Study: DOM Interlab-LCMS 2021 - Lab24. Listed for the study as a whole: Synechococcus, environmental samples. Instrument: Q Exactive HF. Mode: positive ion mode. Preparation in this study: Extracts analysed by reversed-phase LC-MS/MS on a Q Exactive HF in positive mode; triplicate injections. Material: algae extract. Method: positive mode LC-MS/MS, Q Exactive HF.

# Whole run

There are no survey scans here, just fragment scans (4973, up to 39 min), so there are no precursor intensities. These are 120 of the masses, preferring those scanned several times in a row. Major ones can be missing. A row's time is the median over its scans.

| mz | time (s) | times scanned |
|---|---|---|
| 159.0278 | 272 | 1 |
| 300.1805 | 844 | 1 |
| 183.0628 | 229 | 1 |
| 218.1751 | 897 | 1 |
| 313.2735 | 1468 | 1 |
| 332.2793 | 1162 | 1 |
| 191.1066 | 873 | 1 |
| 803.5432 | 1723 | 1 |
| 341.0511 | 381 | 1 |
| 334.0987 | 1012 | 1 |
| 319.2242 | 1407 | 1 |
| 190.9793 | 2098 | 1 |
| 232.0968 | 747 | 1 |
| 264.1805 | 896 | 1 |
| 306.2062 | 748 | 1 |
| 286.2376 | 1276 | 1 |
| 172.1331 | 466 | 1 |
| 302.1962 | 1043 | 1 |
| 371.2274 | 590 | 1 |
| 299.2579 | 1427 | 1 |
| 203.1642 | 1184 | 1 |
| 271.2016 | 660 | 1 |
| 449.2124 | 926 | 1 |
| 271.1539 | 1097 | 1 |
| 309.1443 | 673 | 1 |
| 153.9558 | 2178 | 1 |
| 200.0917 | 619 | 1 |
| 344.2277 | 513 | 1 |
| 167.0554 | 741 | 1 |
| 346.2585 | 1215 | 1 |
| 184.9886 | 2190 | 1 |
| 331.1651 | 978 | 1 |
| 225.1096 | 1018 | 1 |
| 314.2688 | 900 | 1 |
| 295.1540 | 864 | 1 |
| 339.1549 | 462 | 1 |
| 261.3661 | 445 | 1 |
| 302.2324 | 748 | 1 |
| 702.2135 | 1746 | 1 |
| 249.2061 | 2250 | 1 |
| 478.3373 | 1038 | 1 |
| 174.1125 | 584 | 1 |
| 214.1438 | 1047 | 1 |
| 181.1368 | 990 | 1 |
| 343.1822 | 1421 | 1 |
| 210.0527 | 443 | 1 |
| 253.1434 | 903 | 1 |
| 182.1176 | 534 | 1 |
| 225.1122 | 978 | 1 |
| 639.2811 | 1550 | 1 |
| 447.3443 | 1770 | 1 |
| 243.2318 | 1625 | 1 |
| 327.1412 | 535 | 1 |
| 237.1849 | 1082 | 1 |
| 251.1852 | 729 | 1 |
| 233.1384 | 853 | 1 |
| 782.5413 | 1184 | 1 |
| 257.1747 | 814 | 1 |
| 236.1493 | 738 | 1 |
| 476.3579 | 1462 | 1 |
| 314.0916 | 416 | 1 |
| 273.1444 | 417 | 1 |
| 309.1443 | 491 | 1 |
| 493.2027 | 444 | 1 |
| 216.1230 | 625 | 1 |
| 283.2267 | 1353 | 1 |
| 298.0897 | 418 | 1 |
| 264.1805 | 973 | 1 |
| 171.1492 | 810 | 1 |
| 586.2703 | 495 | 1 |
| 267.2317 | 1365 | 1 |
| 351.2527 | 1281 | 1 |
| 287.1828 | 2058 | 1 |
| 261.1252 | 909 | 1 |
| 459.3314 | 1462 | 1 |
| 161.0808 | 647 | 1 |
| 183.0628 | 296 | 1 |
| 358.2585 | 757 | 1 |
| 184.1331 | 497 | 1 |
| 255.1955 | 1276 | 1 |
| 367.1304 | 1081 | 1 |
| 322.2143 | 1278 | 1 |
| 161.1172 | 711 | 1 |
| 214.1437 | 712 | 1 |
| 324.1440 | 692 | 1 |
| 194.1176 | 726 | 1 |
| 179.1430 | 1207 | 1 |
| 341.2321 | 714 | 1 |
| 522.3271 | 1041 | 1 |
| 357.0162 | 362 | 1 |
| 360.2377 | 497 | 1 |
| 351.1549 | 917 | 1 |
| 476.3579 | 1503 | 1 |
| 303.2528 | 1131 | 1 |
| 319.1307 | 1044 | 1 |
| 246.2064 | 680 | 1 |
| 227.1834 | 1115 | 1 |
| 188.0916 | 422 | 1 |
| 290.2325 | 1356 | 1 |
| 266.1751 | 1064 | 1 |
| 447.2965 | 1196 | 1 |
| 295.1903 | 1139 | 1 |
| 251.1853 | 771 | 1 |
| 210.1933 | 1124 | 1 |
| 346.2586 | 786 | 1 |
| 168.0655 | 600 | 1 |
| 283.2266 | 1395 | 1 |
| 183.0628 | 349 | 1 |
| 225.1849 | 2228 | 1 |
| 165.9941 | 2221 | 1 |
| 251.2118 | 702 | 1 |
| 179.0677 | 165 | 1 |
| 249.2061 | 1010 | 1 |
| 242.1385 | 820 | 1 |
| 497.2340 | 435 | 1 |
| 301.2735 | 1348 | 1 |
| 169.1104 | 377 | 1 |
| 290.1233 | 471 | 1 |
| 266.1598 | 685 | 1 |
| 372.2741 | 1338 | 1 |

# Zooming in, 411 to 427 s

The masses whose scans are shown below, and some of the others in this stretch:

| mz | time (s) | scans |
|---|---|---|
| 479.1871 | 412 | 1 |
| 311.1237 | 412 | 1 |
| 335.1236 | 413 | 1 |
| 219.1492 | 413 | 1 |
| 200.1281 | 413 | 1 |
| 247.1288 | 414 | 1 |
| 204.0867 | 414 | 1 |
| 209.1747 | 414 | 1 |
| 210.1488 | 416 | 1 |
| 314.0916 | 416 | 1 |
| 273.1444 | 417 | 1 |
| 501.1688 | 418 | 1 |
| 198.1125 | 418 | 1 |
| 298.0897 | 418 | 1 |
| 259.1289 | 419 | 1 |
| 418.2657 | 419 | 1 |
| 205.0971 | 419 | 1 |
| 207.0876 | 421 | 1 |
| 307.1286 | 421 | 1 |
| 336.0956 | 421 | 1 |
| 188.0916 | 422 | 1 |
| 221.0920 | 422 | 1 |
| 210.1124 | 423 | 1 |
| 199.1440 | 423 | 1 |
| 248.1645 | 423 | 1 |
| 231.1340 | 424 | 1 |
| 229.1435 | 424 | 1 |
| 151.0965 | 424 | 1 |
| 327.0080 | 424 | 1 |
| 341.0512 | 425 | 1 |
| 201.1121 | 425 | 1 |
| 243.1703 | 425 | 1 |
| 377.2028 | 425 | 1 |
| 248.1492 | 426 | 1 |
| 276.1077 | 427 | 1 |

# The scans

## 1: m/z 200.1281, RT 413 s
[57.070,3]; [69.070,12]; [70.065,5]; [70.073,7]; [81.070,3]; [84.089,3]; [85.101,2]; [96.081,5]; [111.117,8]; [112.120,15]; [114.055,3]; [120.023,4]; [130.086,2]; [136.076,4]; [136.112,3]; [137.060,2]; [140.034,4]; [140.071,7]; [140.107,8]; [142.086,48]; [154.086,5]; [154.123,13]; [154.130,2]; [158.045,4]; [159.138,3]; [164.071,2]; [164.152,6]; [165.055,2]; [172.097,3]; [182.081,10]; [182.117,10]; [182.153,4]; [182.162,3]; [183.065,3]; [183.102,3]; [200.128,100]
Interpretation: Tentatively CC(=O)CC(C)N1CCCC1C(=O)O (C10H17NO3, [M+H]+).
Peak formulas, by exact mass: 57.070: C4H9+; 69.070: C5H9+; 70.065: C4H8N+; 81.070: C6H9+; 85.101: C6H13+; 96.081: C6H10N+; 111.117: C8H15+ (C2H3NO3 lost); 114.055: C5H8NO2+ (C5H10O lost); 130.086: C6H12NO2+ (C4H6O lost); 136.076: C8H10NO+; 136.112: C9H14N+ (CH2O2 + H2O lost); 137.060: C8H9O2+; 140.071: C7H10NO2+ (C3H8O lost); 140.107: C8H14NO+ (C2H4O2 lost); 142.086: C7H12NO2+ (C3H6O lost); 154.086: C8H12NO2+ (C2H6O lost); 154.123: C9H16NO+ (CH2O2 lost); 172.097: C8H14NO3+ (C2H4 lost); 182.117: C10H16NO2+ (H2O lost); 183.102: C10H15O3+ (NH3 lost); 200.128: C10H18NO3+ (precursor)
Chance of each structure for C10H17NO3 [M+H]+: CC(=O)CC(C)N1CCCC1C(=O)O, p=55%; not listed, p=45%

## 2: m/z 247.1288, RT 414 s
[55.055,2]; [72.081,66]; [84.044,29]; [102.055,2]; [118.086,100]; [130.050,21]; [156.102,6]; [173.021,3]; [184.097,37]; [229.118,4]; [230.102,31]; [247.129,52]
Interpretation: [M+H]+ of C10H18N2O5, probably gamma-glutamylvaline, CC(C)C(NC(=O)CCC(N)C(=O)O)C(=O)O. Likely class: Carboxylic acids and derivatives.
Peak formulas, by exact mass: 72.081: C4H10N+ valine immonium; 84.044: C4H6NO+; 118.086: C5H12NO2+ (*NC(C(=O)O)C(C)C); 130.050: C5H8NO3+ (*C(=O)CCC(N)C(=O)O); 156.102: C8H14NO2+ (C2H5NO3 lost); 184.097: C9H14NO3+ (CH5NO2 lost); 230.102: C10H16NO5+ (NH3 lost); 247.129: C10H19N2O5+ (precursor)
Chance of each structure for C10H18N2O5 [M+H]+: gamma-glutamylvaline, CC(C)C(NC(=O)CCC(N)C(=O)O)C(=O)O, p=70%; 2-amino-5-[[(1S)-1-carboxybutyl]amino]-5-oxopentanoic acid, CCCC(NC(=O)CCC(N)C(=O)O)C(=O)O, p=4%; not listed, p=26%

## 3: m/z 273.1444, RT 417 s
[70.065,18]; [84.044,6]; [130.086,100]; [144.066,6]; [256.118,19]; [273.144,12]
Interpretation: Ion C12H21N2O5+, likely [M+H]+ of C12H20N2O5; structure open. Likely class: Carboxylic acids and derivatives.
Peak formulas, by exact mass: 70.065: C4H8N+; 84.044: C4H6NO+; 130.086: C6H12NO2+; 144.066: C6H10NO3+; 256.118: C12H18NO5+ (NH3 lost); 273.144: C12H21N2O5+ (precursor)
Chance of each structure for C12H20N2O5 [M+H]+: COC(=O)C(N)CCC(=O)N1CCCC1C(=O)OC (in silico), p=17%; not listed, p=83%

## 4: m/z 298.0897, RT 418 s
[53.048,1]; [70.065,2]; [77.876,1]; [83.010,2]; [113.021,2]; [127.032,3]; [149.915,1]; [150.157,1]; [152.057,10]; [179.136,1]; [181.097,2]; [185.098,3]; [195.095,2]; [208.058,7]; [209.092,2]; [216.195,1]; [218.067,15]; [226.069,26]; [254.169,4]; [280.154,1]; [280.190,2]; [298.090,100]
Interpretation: Composition C11H17NNaO7+; not identified further.
Peak formulas, by exact mass: 70.065: C4H8N+; 83.010: C2H4NaO2+; 113.021: C3H6NaO3+; 208.058: C8H11NNaO4+ (C3H6O3 lost); 226.069: C8H13NNaO5+ (C3H4O2 lost); 298.090: C11H17NNaO7+ (precursor)
Chance of each structure for C11H17NO7 [M+Na]+: CC(=O)NC1C2COC(O2)C(O)C1OC(C)C(=O)O, p=12%; CC(O)=NC1C2OCC(O2)C(O)C1OC(C)C(=O)O, p=7%; not listed, p=81%

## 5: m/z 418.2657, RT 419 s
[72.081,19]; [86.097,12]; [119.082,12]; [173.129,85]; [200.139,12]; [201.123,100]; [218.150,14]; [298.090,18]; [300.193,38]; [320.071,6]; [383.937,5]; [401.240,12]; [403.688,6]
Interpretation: Composition C18H36N5O6+; not identified further. Likely class: Carboxylic acids and derivatives.
Peak formulas, by exact mass: 72.081: C4H10N+; 86.097: C5H12N+; 119.082: C4H11N2O2+; 173.129: C8H17N2O2+; 200.139: C9H18N3O2+; 201.123: C9H17N2O3+; 218.150: C9H20N3O3+; 300.193: C14H26N3O4+; 401.240: C18H33N4O6+ (NH3 lost)

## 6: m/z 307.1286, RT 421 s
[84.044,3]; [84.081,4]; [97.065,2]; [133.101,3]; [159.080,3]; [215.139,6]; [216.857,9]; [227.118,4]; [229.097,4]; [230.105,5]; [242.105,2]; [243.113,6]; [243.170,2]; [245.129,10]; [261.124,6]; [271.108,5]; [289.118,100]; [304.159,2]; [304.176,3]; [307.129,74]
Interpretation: Composition C15H19N2O5+; not identified further. A better scan would help confirm this.
Peak formulas, by exact mass: 227.118: C14H15N2O+ (CH4O4 lost); 229.097: C13H13N2O2+ (C2H6O3 lost); 243.113: C14H15N2O2+ (CH2O2 + H2O lost); 245.129: C14H17N2O2+ (CH2O3 lost); 261.124: C14H17N2O3+ (CH2O2 lost); 271.108: C15H15N2O3+ (2 H2O lost); 289.118: C15H17N2O4+ (H2O lost); 307.129: C15H19N2O5+ (precursor)

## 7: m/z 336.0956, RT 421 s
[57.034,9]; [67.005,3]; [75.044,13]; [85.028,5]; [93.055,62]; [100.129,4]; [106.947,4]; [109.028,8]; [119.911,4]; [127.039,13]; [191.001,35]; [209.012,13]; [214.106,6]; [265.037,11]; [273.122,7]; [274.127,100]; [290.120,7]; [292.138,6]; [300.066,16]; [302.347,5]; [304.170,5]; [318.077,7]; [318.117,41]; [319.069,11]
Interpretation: Ion C9H22NO10S+, likely [M+NH4]+ of C9H18O10S; structure open.
Peak formulas, by exact mass: 57.034: C3H5O+; 75.044: C3H7O2+; 85.028: C4H5O2+; 93.055: C3H9O3+; 109.028: C6H5O2+; 127.039: C6H7O3+; 191.001: C6H7O5S+; 209.012: C6H9O6S+; 265.037: C9H13O7S+; 319.069: C9H19O10S+ (NH3 lost)
Chance of each structure for C9H18O10S [M+NH4]+: O=S(=O)(O)CC1OC(OCC(O)CO)C(O)C(O)C1O, p=18%; not listed, p=82%

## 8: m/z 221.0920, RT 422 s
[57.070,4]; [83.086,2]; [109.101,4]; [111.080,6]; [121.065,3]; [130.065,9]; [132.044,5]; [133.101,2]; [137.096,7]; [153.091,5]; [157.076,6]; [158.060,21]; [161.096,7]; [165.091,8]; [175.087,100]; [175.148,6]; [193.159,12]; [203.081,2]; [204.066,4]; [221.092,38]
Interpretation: Ion C11H13N2O3+, likely [M+H]+ of C11H12N2O3; structure open.
Peak formulas, by exact mass: 57.070: C4H9+; 109.101: C8H13+; 111.080: C7H11O+; 130.065: C9H8N+ (C2H5NO3 lost); 132.044: C8H6NO+ (C3H7NO2 lost); 137.096: C9H13O+ (C2N2O2 lost); 153.091: C9H13O2+ (C2N2O lost); 157.076: C10H9N2+ (CH2O2 + H2O lost); 158.060: C10H8NO+ (CH5NO2 lost); 165.091: C10H13O2+ (CN2O lost); 175.087: C10H11N2O+ (CH2O2 lost); 204.066: C11H10NO3+ (NH3 lost); 221.092: C11H13N2O3+ (precursor)
Chance of each structure for C11H12N2O3 [M+H]+: Oxindolylalanine, NC(CC1C(=O)Nc2ccccc21)C(=O)O, p=47%; not listed, p=53%

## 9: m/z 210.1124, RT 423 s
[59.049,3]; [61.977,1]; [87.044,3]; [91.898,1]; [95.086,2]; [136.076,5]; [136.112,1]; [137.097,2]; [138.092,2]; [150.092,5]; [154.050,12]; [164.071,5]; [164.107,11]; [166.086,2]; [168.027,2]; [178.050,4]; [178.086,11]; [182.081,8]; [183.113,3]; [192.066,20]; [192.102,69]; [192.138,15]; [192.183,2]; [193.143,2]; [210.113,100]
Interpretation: Ion C11H16NO3+, likely [M+H]+ of C11H15NO3; structure open.
Peak formulas, by exact mass: 59.049: C3H7O+; 87.044: C4H7O2+; 136.076: C8H10NO+ (C3H6O2 lost); 150.092: C9H12NO+ (C2H4O2 lost); 154.050: C7H8NO3+ (C4H8 lost); 164.071: C9H10NO2+ (C2H6O lost); 164.107: C10H14NO+ (CH2O2 lost); 178.086: C10H12NO2+ (CH4O lost); 182.081: C9H12NO3+ (C2H4 lost); 192.102: C11H14NO2+ (H2O lost); 210.113: C11H16NO3+ (precursor)

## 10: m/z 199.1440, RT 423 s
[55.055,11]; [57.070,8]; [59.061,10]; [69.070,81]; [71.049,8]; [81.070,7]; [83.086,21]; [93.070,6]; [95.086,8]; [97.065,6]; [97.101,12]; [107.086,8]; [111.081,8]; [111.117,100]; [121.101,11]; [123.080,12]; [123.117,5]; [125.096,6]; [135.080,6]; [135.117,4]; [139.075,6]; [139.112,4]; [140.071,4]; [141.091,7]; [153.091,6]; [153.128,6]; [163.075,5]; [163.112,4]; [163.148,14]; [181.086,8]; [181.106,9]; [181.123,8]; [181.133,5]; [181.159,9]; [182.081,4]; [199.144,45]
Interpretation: Composition C10H19N2O2+; not identified further.
Peak formulas, by exact mass: 55.055: C4H7+; 57.070: C4H9+; 59.061: C2H7N2+; 69.070: C5H9+; 71.049: C4H7O+; 81.070: C6H9+; 83.086: C6H11+; 93.070: C7H9+; 95.086: C7H11+; 97.065: C6H9O+; 97.101: C7H13+; 107.086: C8H11+ (C2H8N2O2 lost); 111.081: C7H11O+ (C3H8N2O lost); 111.117: C8H15+ (C2H4N2O2 lost); 123.080: C8H11O+ (C2H8N2O lost); 123.117: C9H15+ (CH4N2O2 lost); 125.096: C8H13O+ (C2H6N2O lost); 135.080: C9H11O+; 139.075: C8H11O2+ (C2H8N2 lost); 139.112: C9H15O+ (CH4N2O lost); 140.071: C7H10NO2+ (C3H9N lost); 141.091: C8H13O2+ (C2H6N2 lost); 153.091: C9H13O2+ (CH6N2 lost); 181.133: C10H17N2O+ (H2O lost); 199.144: C10H19N2O2+ (precursor)

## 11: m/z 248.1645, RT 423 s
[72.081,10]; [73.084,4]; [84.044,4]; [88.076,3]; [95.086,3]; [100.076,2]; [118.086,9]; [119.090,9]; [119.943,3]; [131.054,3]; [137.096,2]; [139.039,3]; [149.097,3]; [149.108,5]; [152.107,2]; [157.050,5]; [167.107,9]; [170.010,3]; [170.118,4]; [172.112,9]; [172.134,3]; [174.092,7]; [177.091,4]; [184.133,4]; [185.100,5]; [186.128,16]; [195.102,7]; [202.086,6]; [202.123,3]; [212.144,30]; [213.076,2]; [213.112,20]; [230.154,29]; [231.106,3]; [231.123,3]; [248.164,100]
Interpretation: Ion C15H22NO2+, likely [M+H]+ of C15H21NO2; structure open.
Peak formulas, by exact mass: 72.081: C4H10N+; 84.044: C4H6NO+; 88.076: C4H10NO+; 95.086: C7H11+; 100.076: C5H10NO+; 118.086: C5H12NO2+; 137.096: C9H13O+; 149.097: C10H13O+ (C5H9NO lost); 152.107: C9H14NO+ (C6H8O lost); 167.107: C10H15O2+ (C5H7N lost); 170.118: C9H16NO2+ (C6H6 lost); 172.112: C12H14N+ (C3H8O2 lost); 172.134: C9H18NO2+ (C6H4 lost); 174.092: C11H12NO+ (C4H10O lost); 177.091: C11H13O2+ (C4H9N lost); 184.133: C10H18NO2+ (C5H4 lost); 186.128: C13H16N+ (C2H6O2 lost); 202.123: C13H16NO+ (C2H6O lost); 212.144: C15H18N+ (2 H2O lost); 230.154: C15H20NO+ (H2O lost); 248.164: C15H22NO2+ (precursor)

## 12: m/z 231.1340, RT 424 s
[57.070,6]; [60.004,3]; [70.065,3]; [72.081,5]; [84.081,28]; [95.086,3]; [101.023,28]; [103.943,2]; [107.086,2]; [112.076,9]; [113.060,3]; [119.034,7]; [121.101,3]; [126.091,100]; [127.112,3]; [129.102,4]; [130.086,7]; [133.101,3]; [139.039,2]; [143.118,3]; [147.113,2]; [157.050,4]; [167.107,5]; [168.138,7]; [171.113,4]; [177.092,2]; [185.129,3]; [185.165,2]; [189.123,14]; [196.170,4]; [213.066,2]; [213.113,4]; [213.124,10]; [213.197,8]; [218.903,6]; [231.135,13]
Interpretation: Ion C10H19N2O4+, likely [M+H]+ of C10H18N2O4; structure open. Likely class: Carboxylic acids and derivatives.
Peak formulas, by exact mass: 57.070: C4H9+; 72.081: C4H10N+; 84.081: C5H10N+; 101.023: C4H5O3+; 112.076: C6H10NO+; 119.034: C4H7O4+; 126.091: C7H12NO+; 129.102: C6H13N2O+; 130.086: C6H12NO2+; 157.050: C7H9O4+ (C3H10N2 lost); 189.123: C8H17N2O3+ (C2H2O lost); 213.124: C10H17N2O3+ (H2O lost); 231.135: C10H19N2O4+ (precursor)
Chance of each structure for C10H18N2O4 [M+H]+: N,N'-Diacetyl-lysine, CC(=O)NCCCCC(NC(C)=O)C(=O)O, p=50%; not listed, p=50%

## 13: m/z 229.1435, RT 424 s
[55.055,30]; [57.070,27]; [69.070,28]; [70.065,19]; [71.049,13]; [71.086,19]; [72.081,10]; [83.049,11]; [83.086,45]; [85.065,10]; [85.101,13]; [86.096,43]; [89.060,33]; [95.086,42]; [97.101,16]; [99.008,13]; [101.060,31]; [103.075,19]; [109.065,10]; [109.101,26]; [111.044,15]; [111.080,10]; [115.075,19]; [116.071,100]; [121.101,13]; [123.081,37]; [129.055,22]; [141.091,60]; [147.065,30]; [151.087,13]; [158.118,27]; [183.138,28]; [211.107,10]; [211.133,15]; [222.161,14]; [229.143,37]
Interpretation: Mass differences fit H2O to 211.133, CH2O2 to 183.138, C5H8O4 to 97.101, C6H10O4 to 83.086. Fragments with one fitting formula: 158.118 C8H16NO2+, 147.065 C6H11O4+, 141.091 C8H13O2+, 129.055 C6H9O3+, 123.081 C8H11O+, 115.075 C6H11O2+, 111.080 C7H11O+, 111.044 C6H7O2+, 109.101 C8H13+, 109.065 C7H9O+, 103.075 C5H11O2+, 101.060 C5H9O2+, 99.008 C4H3O3+, 97.101 C7H13+, 95.086 C7H11+, 89.060 C4H9O2+, 86.096 C5H12N+, 85.101 C6H13+, 85.065 C5H9O+, 83.086 C6H11+, 83.049 C5H7O+, 72.081 C4H10N+, 71.086 C5H11+, 71.049 C4H7O+, 70.065 C4H8N+, 69.070 C5H9+, 57.070 C4H9+, 55.055 C4H7+.

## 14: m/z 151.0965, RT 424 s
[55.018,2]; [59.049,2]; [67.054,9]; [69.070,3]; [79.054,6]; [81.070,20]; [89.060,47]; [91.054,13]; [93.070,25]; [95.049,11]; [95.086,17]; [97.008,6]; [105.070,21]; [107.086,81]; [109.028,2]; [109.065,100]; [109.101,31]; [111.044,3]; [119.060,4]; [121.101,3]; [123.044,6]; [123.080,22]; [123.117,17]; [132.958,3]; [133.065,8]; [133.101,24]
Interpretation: Ion C6H15O4+, likely [M+H]+ of C6H14O4; structure open. Some main peaks are unassigned, so the spectrum may be mixed.

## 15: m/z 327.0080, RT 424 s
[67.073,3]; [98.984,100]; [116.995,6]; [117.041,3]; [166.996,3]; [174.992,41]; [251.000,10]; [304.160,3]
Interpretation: Best ion formula, uncertain: C9H19Cl3O4P+.
Chance of each structure for C9H18Cl3O4P [M+H]+: Tris(2-chloropropyl) phosphate, CC(Cl)COP(=O)(OCC(C)Cl)OCC(C)Cl, p=19%; Tris(1-chloro-2-propyl)phosphate, CC(CCl)OP(=O)(OC(C)CCl)OC(C)CCl, p=17%; bis(1-chloropropan-2-yl) 2-chloropropyl phosphate, CC(Cl)COP(=O)(OC(C)CCl)OC(C)CCl, p=6%; 1-chloropropan-2-yl bis(2-chloropropyl) phosphate, CC(Cl)COP(=O)(OCC(C)Cl)OC(C)CCl, p=4%; Tris(3-chloropropyl) phosphate, O=P(OCCCCl)(OCCCCl)OCCCCl, p=4%; not listed, p=50%

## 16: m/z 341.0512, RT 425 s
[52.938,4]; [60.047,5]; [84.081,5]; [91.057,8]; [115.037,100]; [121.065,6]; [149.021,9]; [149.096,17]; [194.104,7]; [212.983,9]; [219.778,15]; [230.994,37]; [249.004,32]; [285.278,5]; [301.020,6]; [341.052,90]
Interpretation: Comes out with scan 7, and together they fit one molecule, C9H18O10S, as [M+NH4]+ there and [M+Na]+ here. Tentatively O=S(=O)(O)CC1OC(OCC(O)CO)C(O)C(O)C1O or a related isomer (C9H18O10S, [M+Na]+). Likely class: Glycerolipids.
Peak formulas, by exact mass: 91.057: C4H11S+; 115.037: C3H8NaO3+; 121.065: C8H9O+; 249.004: C6H10NaO7S+ (C3H8O3 lost); 301.020: C6H14NaO10S+ (C3H4 lost); 341.052: C9H18NaO10S+ (precursor)

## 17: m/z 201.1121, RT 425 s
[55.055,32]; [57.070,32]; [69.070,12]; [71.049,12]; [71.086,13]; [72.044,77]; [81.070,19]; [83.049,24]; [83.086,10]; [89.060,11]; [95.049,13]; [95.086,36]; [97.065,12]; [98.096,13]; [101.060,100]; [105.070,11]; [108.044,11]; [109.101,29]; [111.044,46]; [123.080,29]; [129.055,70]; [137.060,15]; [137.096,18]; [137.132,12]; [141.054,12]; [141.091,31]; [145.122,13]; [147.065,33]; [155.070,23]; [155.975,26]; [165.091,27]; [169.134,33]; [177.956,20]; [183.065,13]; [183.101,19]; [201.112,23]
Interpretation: Possibly a dimer of the ion at 101.060. Mass differences fit 2 H2O to 165.091, C2H6O to 155.070, C2H4O2 to 141.091, C6H10O4 to 55.055. Fragments with one fitting formula: 155.070 C8H11O3+, 147.065 C6H11O4+, 145.122 C8H17O2+, 141.091 C8H13O2+, 141.054 C7H9O3+, 137.096 C9H13O+, 129.055 C6H9O3+, 123.080 C8H11O+, 111.044 C6H7O2+, 109.101 C8H13+, 101.060 C5H9O2+, 98.096 C6H12N+, 97.065 C6H9O+, 95.086 C7H11+, 95.049 C6H7O+, 89.060 C4H9O2+, 83.086 C6H11+, 83.049 C5H7O+, 81.070 C6H9+, 71.086 C5H11+, 71.049 C4H7O+, 69.070 C5H9+, 57.070 C4H9+, 55.055 C4H7+.

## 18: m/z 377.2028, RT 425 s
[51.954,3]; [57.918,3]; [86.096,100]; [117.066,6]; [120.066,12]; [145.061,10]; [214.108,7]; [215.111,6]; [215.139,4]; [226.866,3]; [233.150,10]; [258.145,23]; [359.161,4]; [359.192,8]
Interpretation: Ion C15H29N4O7+, likely [M+H]+ of C15H28N4O7; structure open.
Peak formulas, by exact mass: 86.096: C5H12N+; 117.066: C4H9N2O2+; 120.066: C4H10NO3+; 145.061: C5H9N2O3+; 214.108: C10H16NO4+; 215.139: C10H19N2O3+; 233.150: C10H21N2O4+; 258.145: C11H20N3O4+; 359.192: C15H27N4O6+ (H2O lost)

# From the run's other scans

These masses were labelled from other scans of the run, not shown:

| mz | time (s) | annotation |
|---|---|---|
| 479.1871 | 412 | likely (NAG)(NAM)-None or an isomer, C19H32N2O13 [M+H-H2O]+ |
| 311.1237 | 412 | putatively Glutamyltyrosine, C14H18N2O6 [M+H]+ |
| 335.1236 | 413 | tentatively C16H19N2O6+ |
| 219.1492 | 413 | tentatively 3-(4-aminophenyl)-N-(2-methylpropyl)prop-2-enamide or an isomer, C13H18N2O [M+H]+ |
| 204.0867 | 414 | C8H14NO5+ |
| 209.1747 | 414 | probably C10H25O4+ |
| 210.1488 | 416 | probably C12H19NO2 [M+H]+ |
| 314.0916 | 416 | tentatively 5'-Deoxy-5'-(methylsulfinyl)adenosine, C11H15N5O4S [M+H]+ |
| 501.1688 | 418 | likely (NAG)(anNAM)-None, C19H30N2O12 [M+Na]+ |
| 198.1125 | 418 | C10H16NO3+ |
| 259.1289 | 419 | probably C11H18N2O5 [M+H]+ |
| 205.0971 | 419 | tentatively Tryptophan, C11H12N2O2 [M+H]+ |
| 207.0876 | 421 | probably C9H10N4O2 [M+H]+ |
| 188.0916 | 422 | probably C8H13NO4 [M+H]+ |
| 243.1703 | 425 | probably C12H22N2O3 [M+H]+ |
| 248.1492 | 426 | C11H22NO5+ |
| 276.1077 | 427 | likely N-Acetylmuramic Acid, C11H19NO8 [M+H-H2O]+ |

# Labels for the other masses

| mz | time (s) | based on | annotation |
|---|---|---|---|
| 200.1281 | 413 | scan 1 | tentatively CC(=O)CC(C)N1CCCC1C(=O)O, C10H17NO3 [M+H]+ |
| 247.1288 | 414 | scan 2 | likely gamma-glutamylvaline, C10H18N2O5 [M+H]+ |
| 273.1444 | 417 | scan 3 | probably C12H20N2O5 [M+H]+ |
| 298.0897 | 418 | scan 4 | C11H17NNaO7+ |
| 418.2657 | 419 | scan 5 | C18H36N5O6+ |
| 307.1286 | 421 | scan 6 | probably C15H19N2O5+ |
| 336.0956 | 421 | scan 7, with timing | probably [M+NH4]+ of the molecule that gives 341.0512 (tentatively O=S(=O)(O)CC1OC(OCC(O)CO)C(O)C(O)C1O or an isomer) |
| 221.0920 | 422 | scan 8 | probably C11H12N2O3 [M+H]+ |
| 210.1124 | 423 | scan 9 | probably C11H15NO3 [M+H]+ |
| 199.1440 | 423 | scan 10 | C10H19N2O2+ |
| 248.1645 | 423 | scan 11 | probably C15H21NO2 [M+H]+ |
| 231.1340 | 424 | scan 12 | probably C10H18N2O4 [M+H]+ |
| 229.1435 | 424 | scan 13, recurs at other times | unassigned (perhaps background, or a peak's tail) |
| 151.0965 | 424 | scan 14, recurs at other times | probably C6H14O4 [M+H]+ (the spectrum may be mixed) (perhaps background, or a peak's tail) |
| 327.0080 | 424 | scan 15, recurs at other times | tentatively C9H19Cl3O4P+ (perhaps background, or a peak's tail) |
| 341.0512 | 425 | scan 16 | tentatively O=S(=O)(O)CC1OC(OCC(O)CO)C(O)C(O)C1O or an isomer, C9H18O10S [M+Na]+ |
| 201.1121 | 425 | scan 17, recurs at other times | unassigned (perhaps background, or a peak's tail) |
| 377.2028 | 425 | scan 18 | probably C15H28N4O7 [M+H]+ |

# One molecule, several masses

- At 425 s, 2 masses probably come from one molecule, tentatively O=S(=O)(O)CC1OC(OCC(O)CO)C(O)C(O)C1O or an isomer (C9H18O10S): 341.0512 [M+Na]+ and 336.0956 [M+NH4]+.